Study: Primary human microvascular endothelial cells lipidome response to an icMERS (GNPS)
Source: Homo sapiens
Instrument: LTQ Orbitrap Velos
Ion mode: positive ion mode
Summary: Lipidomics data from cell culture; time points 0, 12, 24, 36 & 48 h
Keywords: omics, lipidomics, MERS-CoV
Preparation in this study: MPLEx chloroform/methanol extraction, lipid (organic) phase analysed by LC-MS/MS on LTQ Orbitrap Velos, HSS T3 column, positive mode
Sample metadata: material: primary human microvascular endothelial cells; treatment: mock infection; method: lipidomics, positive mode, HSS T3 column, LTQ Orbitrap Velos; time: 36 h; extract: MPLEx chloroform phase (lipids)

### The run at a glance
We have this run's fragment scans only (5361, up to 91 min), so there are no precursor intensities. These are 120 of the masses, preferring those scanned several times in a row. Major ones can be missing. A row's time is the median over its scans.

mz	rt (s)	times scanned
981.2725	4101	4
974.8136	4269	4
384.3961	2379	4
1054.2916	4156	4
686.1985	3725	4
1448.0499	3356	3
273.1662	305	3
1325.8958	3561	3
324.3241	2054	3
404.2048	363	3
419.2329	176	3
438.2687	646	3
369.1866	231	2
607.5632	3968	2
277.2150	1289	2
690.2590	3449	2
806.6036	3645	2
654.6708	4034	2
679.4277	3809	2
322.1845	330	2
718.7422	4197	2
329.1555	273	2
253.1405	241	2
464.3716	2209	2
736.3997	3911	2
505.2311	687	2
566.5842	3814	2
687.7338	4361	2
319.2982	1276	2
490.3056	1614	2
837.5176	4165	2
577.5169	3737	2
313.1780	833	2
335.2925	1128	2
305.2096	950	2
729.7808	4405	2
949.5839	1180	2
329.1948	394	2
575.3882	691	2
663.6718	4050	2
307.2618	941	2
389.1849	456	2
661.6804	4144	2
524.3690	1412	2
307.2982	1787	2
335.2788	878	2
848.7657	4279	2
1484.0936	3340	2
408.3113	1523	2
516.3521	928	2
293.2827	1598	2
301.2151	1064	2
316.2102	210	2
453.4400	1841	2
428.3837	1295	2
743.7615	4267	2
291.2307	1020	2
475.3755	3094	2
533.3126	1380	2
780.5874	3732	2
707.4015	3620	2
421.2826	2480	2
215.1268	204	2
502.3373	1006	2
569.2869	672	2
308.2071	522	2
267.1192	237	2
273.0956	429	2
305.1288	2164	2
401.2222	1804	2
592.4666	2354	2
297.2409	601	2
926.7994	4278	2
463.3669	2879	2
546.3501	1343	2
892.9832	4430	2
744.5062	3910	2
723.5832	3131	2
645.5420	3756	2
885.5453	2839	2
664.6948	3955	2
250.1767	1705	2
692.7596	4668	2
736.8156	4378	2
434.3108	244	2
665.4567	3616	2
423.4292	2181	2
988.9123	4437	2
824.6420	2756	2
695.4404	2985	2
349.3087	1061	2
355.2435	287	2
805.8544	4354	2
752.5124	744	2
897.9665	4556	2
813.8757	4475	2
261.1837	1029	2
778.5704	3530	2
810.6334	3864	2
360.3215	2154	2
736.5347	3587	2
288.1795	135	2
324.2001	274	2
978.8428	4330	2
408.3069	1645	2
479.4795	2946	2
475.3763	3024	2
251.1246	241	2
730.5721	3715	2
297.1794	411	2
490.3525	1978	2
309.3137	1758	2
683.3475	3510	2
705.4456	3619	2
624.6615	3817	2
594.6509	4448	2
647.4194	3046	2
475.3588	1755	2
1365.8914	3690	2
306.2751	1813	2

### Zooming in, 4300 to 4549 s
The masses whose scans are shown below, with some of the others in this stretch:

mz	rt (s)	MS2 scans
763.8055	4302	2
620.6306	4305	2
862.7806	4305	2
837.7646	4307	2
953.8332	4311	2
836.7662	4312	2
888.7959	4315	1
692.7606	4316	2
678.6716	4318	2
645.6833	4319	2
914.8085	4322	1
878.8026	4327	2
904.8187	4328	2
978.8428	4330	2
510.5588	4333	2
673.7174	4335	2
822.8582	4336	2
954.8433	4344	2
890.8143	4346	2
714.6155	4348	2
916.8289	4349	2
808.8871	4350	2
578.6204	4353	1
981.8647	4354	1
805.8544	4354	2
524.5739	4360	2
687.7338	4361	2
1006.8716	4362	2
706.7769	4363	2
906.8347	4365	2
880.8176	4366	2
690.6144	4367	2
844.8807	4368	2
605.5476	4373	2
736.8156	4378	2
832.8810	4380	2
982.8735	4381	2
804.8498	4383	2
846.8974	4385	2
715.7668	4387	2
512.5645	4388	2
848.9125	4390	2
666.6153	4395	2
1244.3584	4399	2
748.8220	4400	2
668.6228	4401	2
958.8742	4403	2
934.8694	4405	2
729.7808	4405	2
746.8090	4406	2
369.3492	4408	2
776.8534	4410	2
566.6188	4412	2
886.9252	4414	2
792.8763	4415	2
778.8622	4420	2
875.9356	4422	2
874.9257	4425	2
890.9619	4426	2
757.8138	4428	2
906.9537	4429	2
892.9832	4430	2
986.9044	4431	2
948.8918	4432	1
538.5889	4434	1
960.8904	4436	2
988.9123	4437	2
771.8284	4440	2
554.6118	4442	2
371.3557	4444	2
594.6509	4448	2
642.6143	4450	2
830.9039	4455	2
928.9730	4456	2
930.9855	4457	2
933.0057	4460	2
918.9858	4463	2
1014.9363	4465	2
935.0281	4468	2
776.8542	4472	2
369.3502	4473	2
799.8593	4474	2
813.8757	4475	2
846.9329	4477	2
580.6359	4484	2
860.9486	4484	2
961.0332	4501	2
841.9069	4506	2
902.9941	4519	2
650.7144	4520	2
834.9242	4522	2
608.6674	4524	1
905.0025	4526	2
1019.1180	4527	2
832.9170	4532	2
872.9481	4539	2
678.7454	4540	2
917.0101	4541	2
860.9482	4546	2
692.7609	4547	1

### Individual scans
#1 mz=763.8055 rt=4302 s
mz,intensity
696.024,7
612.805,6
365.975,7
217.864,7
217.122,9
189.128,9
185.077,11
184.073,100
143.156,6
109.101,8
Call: Low-mass fragments fit 109.101 C8H13+. No confident formula. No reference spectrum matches.

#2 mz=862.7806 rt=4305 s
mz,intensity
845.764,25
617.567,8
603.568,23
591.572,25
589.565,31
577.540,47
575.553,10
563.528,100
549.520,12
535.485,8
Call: Tentative composition C54H104NO6+. This scan alone may not settle the call. Confidence 0.77.
Assigned peaks: 549.520 = C36H69O3+; 591.572 = C39H75O3+; 603.568 = C40H75O3+; 617.567 = C37H77O6+

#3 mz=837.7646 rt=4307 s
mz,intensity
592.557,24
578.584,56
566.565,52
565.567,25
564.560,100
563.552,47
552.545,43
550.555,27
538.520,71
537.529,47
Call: Tentative composition C52H102NO6+. The selected precursor is its M+1 isotope peak.

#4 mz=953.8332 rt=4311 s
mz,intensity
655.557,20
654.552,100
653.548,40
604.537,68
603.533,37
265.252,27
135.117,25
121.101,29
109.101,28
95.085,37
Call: Ion formula C61H110NO6+; adduct and structure open. Confidence 0.98. Likely class: Glycerolipids. The selected precursor is its M+1 isotope peak.

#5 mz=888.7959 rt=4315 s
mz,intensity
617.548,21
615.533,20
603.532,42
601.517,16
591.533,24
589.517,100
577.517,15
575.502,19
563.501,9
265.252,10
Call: Level 3: TG 53:3 | C56H102O6 | [M+NH4]+. Only the total of carbons and double bonds is known.
Assigned peaks: 265.252 = C18H33O+; 563.501 = C36H67O4+; 575.502 = C37H67O4+; 577.517 = C37H69O4+; 589.517 = C38H69O4+; 591.533 = C38H71O4+; 601.517 = C39H69O4+; 603.532 = C39H71O4+; 615.533 = C40H71O4+; 617.548 = C40H73O4+

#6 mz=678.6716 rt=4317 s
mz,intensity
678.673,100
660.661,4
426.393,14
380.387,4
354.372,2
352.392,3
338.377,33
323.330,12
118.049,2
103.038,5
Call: Tentative composition C44H88NO3+. Confidence 0.66.
Assigned peaks: 103.038 = C4H7O3+; 118.049 = C4H8NO3+; 323.330 = C22H43O+; 338.377 = C23H48N+; 352.392 = C24H50N+; 354.372 = C23H48NO+; 380.387 = C25H50NO+; 426.393 = C26H52NO3+; 660.661 = C44H86NO2+; 678.673 = C44H88NO3+ (precursor)

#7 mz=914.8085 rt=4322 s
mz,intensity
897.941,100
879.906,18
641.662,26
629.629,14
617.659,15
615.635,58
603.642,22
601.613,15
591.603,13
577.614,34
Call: Tentative composition C58H108NO6+. This scan alone may not settle the call.

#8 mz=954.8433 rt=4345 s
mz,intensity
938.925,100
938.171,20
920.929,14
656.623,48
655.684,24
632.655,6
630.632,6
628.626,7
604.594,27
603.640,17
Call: Tentative composition C61H112NO6+. Much of the strong signal is not assigned to this ion.

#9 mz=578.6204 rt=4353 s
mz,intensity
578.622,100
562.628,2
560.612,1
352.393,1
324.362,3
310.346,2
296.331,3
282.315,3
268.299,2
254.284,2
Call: Tentative composition C39H80NO+. Confidence 0.88.
Assigned peaks: 254.284 = C17H36N+; 268.299 = C18H38N+; 282.315 = C19H40N+; 296.331 = C20H42N+; 310.346 = C21H44N+; 324.362 = C22H46N+; 352.393 = C24H50N+; 560.612 = C39H78N+; 578.622 = C39H80NO+ (precursor)

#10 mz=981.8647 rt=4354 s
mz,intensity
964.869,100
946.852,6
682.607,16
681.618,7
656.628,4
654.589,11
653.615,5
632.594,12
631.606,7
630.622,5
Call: Ion formula C63H114NO6+; adduct and structure open. The selected precursor is its M+1 isotope peak.

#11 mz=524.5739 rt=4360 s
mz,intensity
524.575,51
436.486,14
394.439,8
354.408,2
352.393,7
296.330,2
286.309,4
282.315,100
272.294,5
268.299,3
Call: Likely formula C35H74NO ([M]+, ion C35H74NO+). Confidence 0.76. Likely class: Organonitrogen compounds.
Assigned peaks: 272.294 = C17H38NO+; 282.315 = C19H40N+; 352.393 = C24H50N+; 394.439 = C27H56N+; 436.486 = C30H62N+; 524.575 = C35H74NO+ (precursor)

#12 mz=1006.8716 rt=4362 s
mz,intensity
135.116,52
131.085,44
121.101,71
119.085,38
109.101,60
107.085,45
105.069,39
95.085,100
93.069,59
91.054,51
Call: Tentative composition C65H116NO6+.
Assigned peaks: 91.054 = C7H7+; 93.069 = C7H9+; 95.085 = C7H11+; 105.069 = C8H9+; 107.085 = C8H11+; 109.101 = C8H13+; 119.085 = C9H11+; 121.101 = C9H13+; 131.085 = C10H11+; 135.116 = C10H15+

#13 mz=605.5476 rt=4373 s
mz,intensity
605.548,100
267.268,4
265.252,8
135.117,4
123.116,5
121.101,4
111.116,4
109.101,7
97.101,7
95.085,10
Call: Ion formula C39H73O4+; adduct and structure open. Confidence 1.00.
Assigned peaks: 95.085 = C7H11+; 97.101 = C7H13+; 109.101 = C8H13+; 111.116 = C8H15+; 121.101 = C9H13+; 123.116 = C9H15+; 135.117 = C10H15+; 265.252 = C18H33O+; 267.268 = C18H35O+; 605.548 = C39H73O4+ (precursor)

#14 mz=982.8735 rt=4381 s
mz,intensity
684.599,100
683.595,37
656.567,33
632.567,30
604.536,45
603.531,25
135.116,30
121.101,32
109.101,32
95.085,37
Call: [M+NH4]+ of TG 60:5, C63H112O6 (rule-based lipid annotation).
Assigned peaks: 95.085 = C7H11+; 109.101 = C8H13+; 121.101 = C9H13+; 135.116 = C10H15+; 603.531 = C39H71O4+; 683.595 = C45H79O4+

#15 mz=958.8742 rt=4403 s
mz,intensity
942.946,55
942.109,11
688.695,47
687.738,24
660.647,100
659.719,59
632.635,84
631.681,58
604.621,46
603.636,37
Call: Tentative composition C61H116NO6+.

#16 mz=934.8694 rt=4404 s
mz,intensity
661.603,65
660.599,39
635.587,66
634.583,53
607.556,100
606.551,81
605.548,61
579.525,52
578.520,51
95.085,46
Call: Tentative composition C59H116NO6+. This scan alone may not settle the call.

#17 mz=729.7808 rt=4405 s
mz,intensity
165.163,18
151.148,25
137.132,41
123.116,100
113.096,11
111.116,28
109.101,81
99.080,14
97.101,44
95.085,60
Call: Tentative formulas, best first: C51H101O+ 0.89. If right, neutral C51H100O, [M+H]+. If C51H101O+: assigned product ions: 165.163 C12H21+, 151.148 C11H19+, 137.132 C10H17+, 123.116 C9H15+, 113.096 C7H13O+, 111.116 C8H15+, 109.101 C8H13+, 99.080 C6H11O+, 97.101 C7H13+, 95.085 C7H11+. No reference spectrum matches.

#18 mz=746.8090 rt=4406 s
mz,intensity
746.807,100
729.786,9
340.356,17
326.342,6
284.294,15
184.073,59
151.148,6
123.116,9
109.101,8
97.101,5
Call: Neutral losses: NH3 to 729.786. Low-mass fragments fit 151.148 C11H19+, 123.116 C9H15+, 109.101 C8H13+, 97.101 C7H13+. No confident formula. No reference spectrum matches.

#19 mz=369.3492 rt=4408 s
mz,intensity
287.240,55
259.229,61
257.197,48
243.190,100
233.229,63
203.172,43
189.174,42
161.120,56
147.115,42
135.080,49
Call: Ion formula C27H45+; adduct and structure open. This scan alone may not settle the call. Much of the strong signal is not assigned to this ion.

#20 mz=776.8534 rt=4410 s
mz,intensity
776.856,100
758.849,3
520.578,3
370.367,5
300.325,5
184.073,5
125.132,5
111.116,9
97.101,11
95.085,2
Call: Low-mass fragments fit 125.132 C9H17+, 111.116 C8H15+, 97.101 C7H13+, 95.085 C7H11+. No confident formula. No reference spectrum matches.

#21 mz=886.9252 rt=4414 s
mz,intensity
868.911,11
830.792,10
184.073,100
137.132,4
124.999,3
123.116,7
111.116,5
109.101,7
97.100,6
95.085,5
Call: Low-mass fragments fit 123.116 C9H15+, 111.116 C8H15+, 109.101 C8H13+, 97.100 C7H13+. No confident formula. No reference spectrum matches.

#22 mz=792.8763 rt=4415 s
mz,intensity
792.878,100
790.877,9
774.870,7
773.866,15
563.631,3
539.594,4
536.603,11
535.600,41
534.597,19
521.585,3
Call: Tentative composition C54H112NO+. The selected precursor is its M+2 isotope peak.

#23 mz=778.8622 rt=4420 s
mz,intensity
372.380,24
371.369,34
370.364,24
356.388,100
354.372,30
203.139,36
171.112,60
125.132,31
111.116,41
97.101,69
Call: Low-mass fragments fit 171.112 C8H15N2O2+, 125.132 C9H17+, 111.116 C8H15+, 97.101 C7H13+. No confident formula. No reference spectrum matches.

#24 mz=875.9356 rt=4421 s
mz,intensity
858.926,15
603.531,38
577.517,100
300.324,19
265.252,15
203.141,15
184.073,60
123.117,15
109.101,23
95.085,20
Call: Low-mass fragments fit 123.117 C9H15+, 109.101 C8H13+, 95.085 C7H11+. No confident formula. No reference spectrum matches.

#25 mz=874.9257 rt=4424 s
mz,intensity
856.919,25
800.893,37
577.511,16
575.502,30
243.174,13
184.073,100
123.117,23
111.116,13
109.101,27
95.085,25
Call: Neutral losses: H2O to 856.919. Low-mass fragments fit 123.117 C9H15+, 111.116 C8H15+, 109.101 C8H13+, 95.085 C7H11+. No confident formula. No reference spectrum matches.

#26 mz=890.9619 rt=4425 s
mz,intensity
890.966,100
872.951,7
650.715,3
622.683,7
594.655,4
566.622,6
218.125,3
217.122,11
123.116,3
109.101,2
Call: Neutral losses: H2O to 872.951. Low-mass fragments fit 123.116 C9H15+, 109.101 C8H13+. No confident formula. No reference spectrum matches.

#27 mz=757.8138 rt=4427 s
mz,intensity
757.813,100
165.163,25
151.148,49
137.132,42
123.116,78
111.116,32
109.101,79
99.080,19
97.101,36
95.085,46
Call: Tentative formulas, best first: C53H105O+ 0.74. If right, neutral C53H104O, [M+H]+. If C53H105O+: assigned ions: 165.163 C12H21+, 151.148 C11H19+, 137.132 C10H17+, 123.116 C9H15+, 111.116 C8H15+, 109.101 C8H13+, 99.080 C6H11O+, 97.101 C7H13+, 95.085 C7H11+. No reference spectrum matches.

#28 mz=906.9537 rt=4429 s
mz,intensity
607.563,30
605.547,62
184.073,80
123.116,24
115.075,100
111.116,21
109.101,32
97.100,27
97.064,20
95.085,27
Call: Low-mass fragments fit 123.116 C9H15+, 111.116 C8H15+, 109.101 C8H13+, 97.100 C7H13+, 95.085 C7H11+. No confident formula. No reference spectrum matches.

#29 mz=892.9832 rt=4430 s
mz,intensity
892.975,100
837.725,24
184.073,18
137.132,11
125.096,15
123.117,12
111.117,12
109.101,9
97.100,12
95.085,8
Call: Low-mass fragments fit 137.132 C10H17+, 111.117 C8H15+, 109.101 C8H13+, 97.100 C7H13+, 95.085 C7H11+. No confident formula. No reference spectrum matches.

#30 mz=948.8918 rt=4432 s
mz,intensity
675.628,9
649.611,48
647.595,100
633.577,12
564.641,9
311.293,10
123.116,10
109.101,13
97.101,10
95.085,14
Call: Likely formula C60H114O6 ([M+NH4]+, ion C60H118NO6+). Confidence 0.98. Likely class: Glycerolipids.
Assigned peaks: 95.085 = C7H11+; 97.101 = C7H13+; 109.101 = C8H13+; 123.116 = C9H15+; 311.293 = C20H39O2+; 564.641 = C39H82N+; 633.577 = C41H77O4+; 647.595 = C42H79O4+; 649.611 = C42H81O4+; 675.628 = C44H83O4+

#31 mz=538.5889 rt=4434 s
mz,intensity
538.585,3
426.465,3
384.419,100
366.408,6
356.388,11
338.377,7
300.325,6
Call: Likely formula C36H75NO ([M+H]+, ion C36H76NO+). Confidence 0.71.
Assigned peaks: 300.325 = C19H42NO+; 338.377 = C23H48N+; 356.388 = C23H50NO+; 366.408 = C25H52N+; 384.419 = C25H54NO+; 538.585 = C36H76NO+ (precursor)

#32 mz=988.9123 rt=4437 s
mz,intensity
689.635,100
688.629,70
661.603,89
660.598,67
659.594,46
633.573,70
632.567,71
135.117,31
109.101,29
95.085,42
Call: Tentative composition C63H120NO6+. The selected precursor is its M+2 isotope peak.

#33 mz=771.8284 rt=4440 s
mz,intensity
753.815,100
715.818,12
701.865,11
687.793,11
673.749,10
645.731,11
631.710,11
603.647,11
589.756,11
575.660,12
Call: Tentative composition C54H107O+. Confidence 0.55.
Assigned peaks: 631.710 = C45H91+; 753.815 = C54H105+

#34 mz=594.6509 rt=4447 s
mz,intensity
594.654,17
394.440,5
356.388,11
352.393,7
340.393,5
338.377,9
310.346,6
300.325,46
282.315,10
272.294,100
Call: Ion formula C40H84NO+; adduct and structure open. Confidence 0.97.
Assigned peaks: 272.294 = C17H38NO+; 282.315 = C19H40N+; 300.325 = C19H42NO+; 310.346 = C21H44N+; 338.377 = C23H48N+; 340.393 = C23H50N+; 352.393 = C24H50N+; 356.388 = C23H50NO+; 394.440 = C27H56N+; 594.654 = C40H84NO+ (precursor)

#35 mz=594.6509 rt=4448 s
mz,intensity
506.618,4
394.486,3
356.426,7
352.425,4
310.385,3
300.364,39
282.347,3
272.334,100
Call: Ion formula C40H84NO+; adduct and structure open. This scan alone may not settle the call. Much of the strong signal is not assigned to this ion.

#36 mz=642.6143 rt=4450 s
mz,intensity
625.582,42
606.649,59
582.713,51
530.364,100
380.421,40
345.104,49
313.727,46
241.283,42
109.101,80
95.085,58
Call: Tentative composition C43H80NO2+.

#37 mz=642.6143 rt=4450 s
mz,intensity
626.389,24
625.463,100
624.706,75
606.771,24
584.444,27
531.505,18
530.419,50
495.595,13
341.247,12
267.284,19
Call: Tentative composition C43H80NO2+. This scan alone may not settle the call.

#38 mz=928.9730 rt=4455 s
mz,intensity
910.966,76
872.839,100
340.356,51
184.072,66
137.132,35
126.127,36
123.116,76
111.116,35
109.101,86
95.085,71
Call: Neutral losses: H2O to 910.966. Low-mass fragments fit 137.132 C10H17+, 126.127 C8H16N+, 123.116 C9H15+, 111.116 C8H15+, 109.101 C8H13+, 95.085 C7H11+. No confident formula. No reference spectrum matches.

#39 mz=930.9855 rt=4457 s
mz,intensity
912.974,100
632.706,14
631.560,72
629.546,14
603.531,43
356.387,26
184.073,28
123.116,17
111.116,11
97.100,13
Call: Neutral losses: H2O to 912.974. Low-mass fragments fit 123.116 C9H15+, 111.116 C8H15+, 97.100 C7H13+. No confident formula. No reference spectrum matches.

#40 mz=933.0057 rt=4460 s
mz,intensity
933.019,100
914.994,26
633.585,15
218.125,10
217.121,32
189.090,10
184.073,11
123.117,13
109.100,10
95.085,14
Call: Neutral losses: H2O to 914.994. Low-mass fragments fit 123.117 C9H15+, 109.100 C8H13+, 95.085 C7H11+. No confident formula. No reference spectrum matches.

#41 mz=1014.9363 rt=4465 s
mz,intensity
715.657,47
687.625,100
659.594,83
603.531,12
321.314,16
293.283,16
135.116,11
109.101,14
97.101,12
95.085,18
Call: Lipid: TG 62:3 (C65H120O6, [M+NH4]+). Sum composition; the individual chains are not resolved.
Assigned peaks: 95.085 = C7H11+; 97.101 = C7H13+; 109.101 = C8H13+; 135.116 = C10H15+; 293.283 = C20H37O+; 321.314 = C22H41O+; 603.531 = C39H71O4+; 659.594 = C43H79O4+; 687.625 = C45H83O4+; 715.657 = C47H87O4+

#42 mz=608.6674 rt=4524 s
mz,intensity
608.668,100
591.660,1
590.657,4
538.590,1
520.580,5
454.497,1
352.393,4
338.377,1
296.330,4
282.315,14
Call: Ion formula C41H86NO+; adduct and structure open. Confidence 0.98.
Assigned peaks: 282.315 = C19H40N+; 296.330 = C20H42N+; 338.377 = C23H48N+; 352.393 = C24H50N+; 454.497 = C30H64NO+; 520.580 = C36H74N+; 538.590 = C36H76NO+; 590.657 = C41H84N+; 608.668 = C41H86NO+ (precursor)

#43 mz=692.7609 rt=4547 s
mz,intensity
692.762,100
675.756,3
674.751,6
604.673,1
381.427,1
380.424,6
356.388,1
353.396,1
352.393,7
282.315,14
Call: Ion C47H98NO+; neutral C47H97NO, RDBE 0; structure open.
Assigned peaks: 282.315 = C19H40N+; 352.393 = C24H50N+; 356.388 = C23H50NO+; 380.424 = C26H54N+; 604.673 = C42H86N+; 674.751 = C47H96N+; 692.762 = C47H98NO+ (precursor)

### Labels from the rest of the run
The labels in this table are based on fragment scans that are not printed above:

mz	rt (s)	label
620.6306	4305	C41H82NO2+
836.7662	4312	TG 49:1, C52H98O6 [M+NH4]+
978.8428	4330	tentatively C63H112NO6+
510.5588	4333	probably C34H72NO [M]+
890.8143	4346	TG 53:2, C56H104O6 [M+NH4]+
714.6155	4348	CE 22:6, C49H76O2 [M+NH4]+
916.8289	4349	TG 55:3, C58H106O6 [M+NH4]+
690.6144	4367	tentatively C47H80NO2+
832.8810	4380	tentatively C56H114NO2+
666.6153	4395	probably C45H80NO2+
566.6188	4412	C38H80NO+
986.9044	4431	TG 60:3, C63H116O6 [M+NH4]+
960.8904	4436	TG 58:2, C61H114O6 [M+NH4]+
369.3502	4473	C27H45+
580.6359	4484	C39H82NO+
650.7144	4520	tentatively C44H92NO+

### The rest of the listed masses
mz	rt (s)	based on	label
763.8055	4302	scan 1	no label
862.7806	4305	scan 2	tentatively C54H104NO6+
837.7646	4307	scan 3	perhaps an isotope peak of C52H102NO6+
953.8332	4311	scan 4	perhaps an isotope peak of C61H110NO6+
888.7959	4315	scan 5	TG 53:3, C56H102O6 [M+NH4]+
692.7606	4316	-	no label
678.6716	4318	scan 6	tentatively C44H88NO3+
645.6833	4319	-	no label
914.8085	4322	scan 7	tentatively C58H108NO6+
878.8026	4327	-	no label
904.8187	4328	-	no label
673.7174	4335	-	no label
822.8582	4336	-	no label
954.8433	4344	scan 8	tentatively C61H112NO6+ (the spectrum may be mixed)
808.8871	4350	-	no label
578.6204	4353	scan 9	tentatively C39H80NO+
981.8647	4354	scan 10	perhaps an isotope peak of C63H114NO6+
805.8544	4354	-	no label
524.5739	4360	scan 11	probably C35H74NO [M]+
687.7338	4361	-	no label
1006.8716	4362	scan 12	tentatively C65H116NO6+
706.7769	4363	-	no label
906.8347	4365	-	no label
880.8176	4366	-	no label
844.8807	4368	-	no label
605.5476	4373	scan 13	C39H73O4+
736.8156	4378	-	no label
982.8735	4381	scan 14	TG 60:5, C63H112O6 [M+NH4]+
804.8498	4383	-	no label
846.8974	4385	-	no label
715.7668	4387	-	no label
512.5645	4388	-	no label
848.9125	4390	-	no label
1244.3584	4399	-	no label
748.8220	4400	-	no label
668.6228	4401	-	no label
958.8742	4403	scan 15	tentatively C61H116NO6+
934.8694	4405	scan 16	tentatively C59H116NO6+
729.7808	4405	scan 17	no label
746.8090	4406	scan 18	no label
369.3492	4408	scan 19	probably C27H45+ (the spectrum may be mixed)
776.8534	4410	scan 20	no label
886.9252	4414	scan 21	no label
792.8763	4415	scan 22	perhaps an isotope peak of C54H112NO+
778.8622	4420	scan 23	no label
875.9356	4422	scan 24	no label
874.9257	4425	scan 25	no label
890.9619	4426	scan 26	no label
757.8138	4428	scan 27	no label
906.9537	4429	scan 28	no label
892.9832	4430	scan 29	no label
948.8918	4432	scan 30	probably C60H114O6 [M+NH4]+
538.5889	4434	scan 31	probably C36H75NO [M+H]+
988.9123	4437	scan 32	perhaps an isotope peak of C63H120NO6+
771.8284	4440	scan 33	tentatively C54H107O+
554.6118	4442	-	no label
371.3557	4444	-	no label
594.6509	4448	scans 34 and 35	C40H84NO+
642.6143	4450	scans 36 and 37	tentatively C43H80NO2+
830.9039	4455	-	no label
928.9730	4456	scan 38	no label
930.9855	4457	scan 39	no label
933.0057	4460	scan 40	no label
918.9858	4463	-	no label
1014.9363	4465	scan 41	TG 62:3, C65H120O6 [M+NH4]+
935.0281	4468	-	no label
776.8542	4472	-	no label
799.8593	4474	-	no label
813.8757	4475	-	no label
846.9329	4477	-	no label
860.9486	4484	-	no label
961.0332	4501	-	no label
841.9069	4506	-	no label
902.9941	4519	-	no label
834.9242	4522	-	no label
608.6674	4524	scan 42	C41H86NO+
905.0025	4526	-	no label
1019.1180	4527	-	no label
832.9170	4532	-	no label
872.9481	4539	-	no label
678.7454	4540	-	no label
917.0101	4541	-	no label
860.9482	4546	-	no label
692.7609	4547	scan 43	C47H98NO+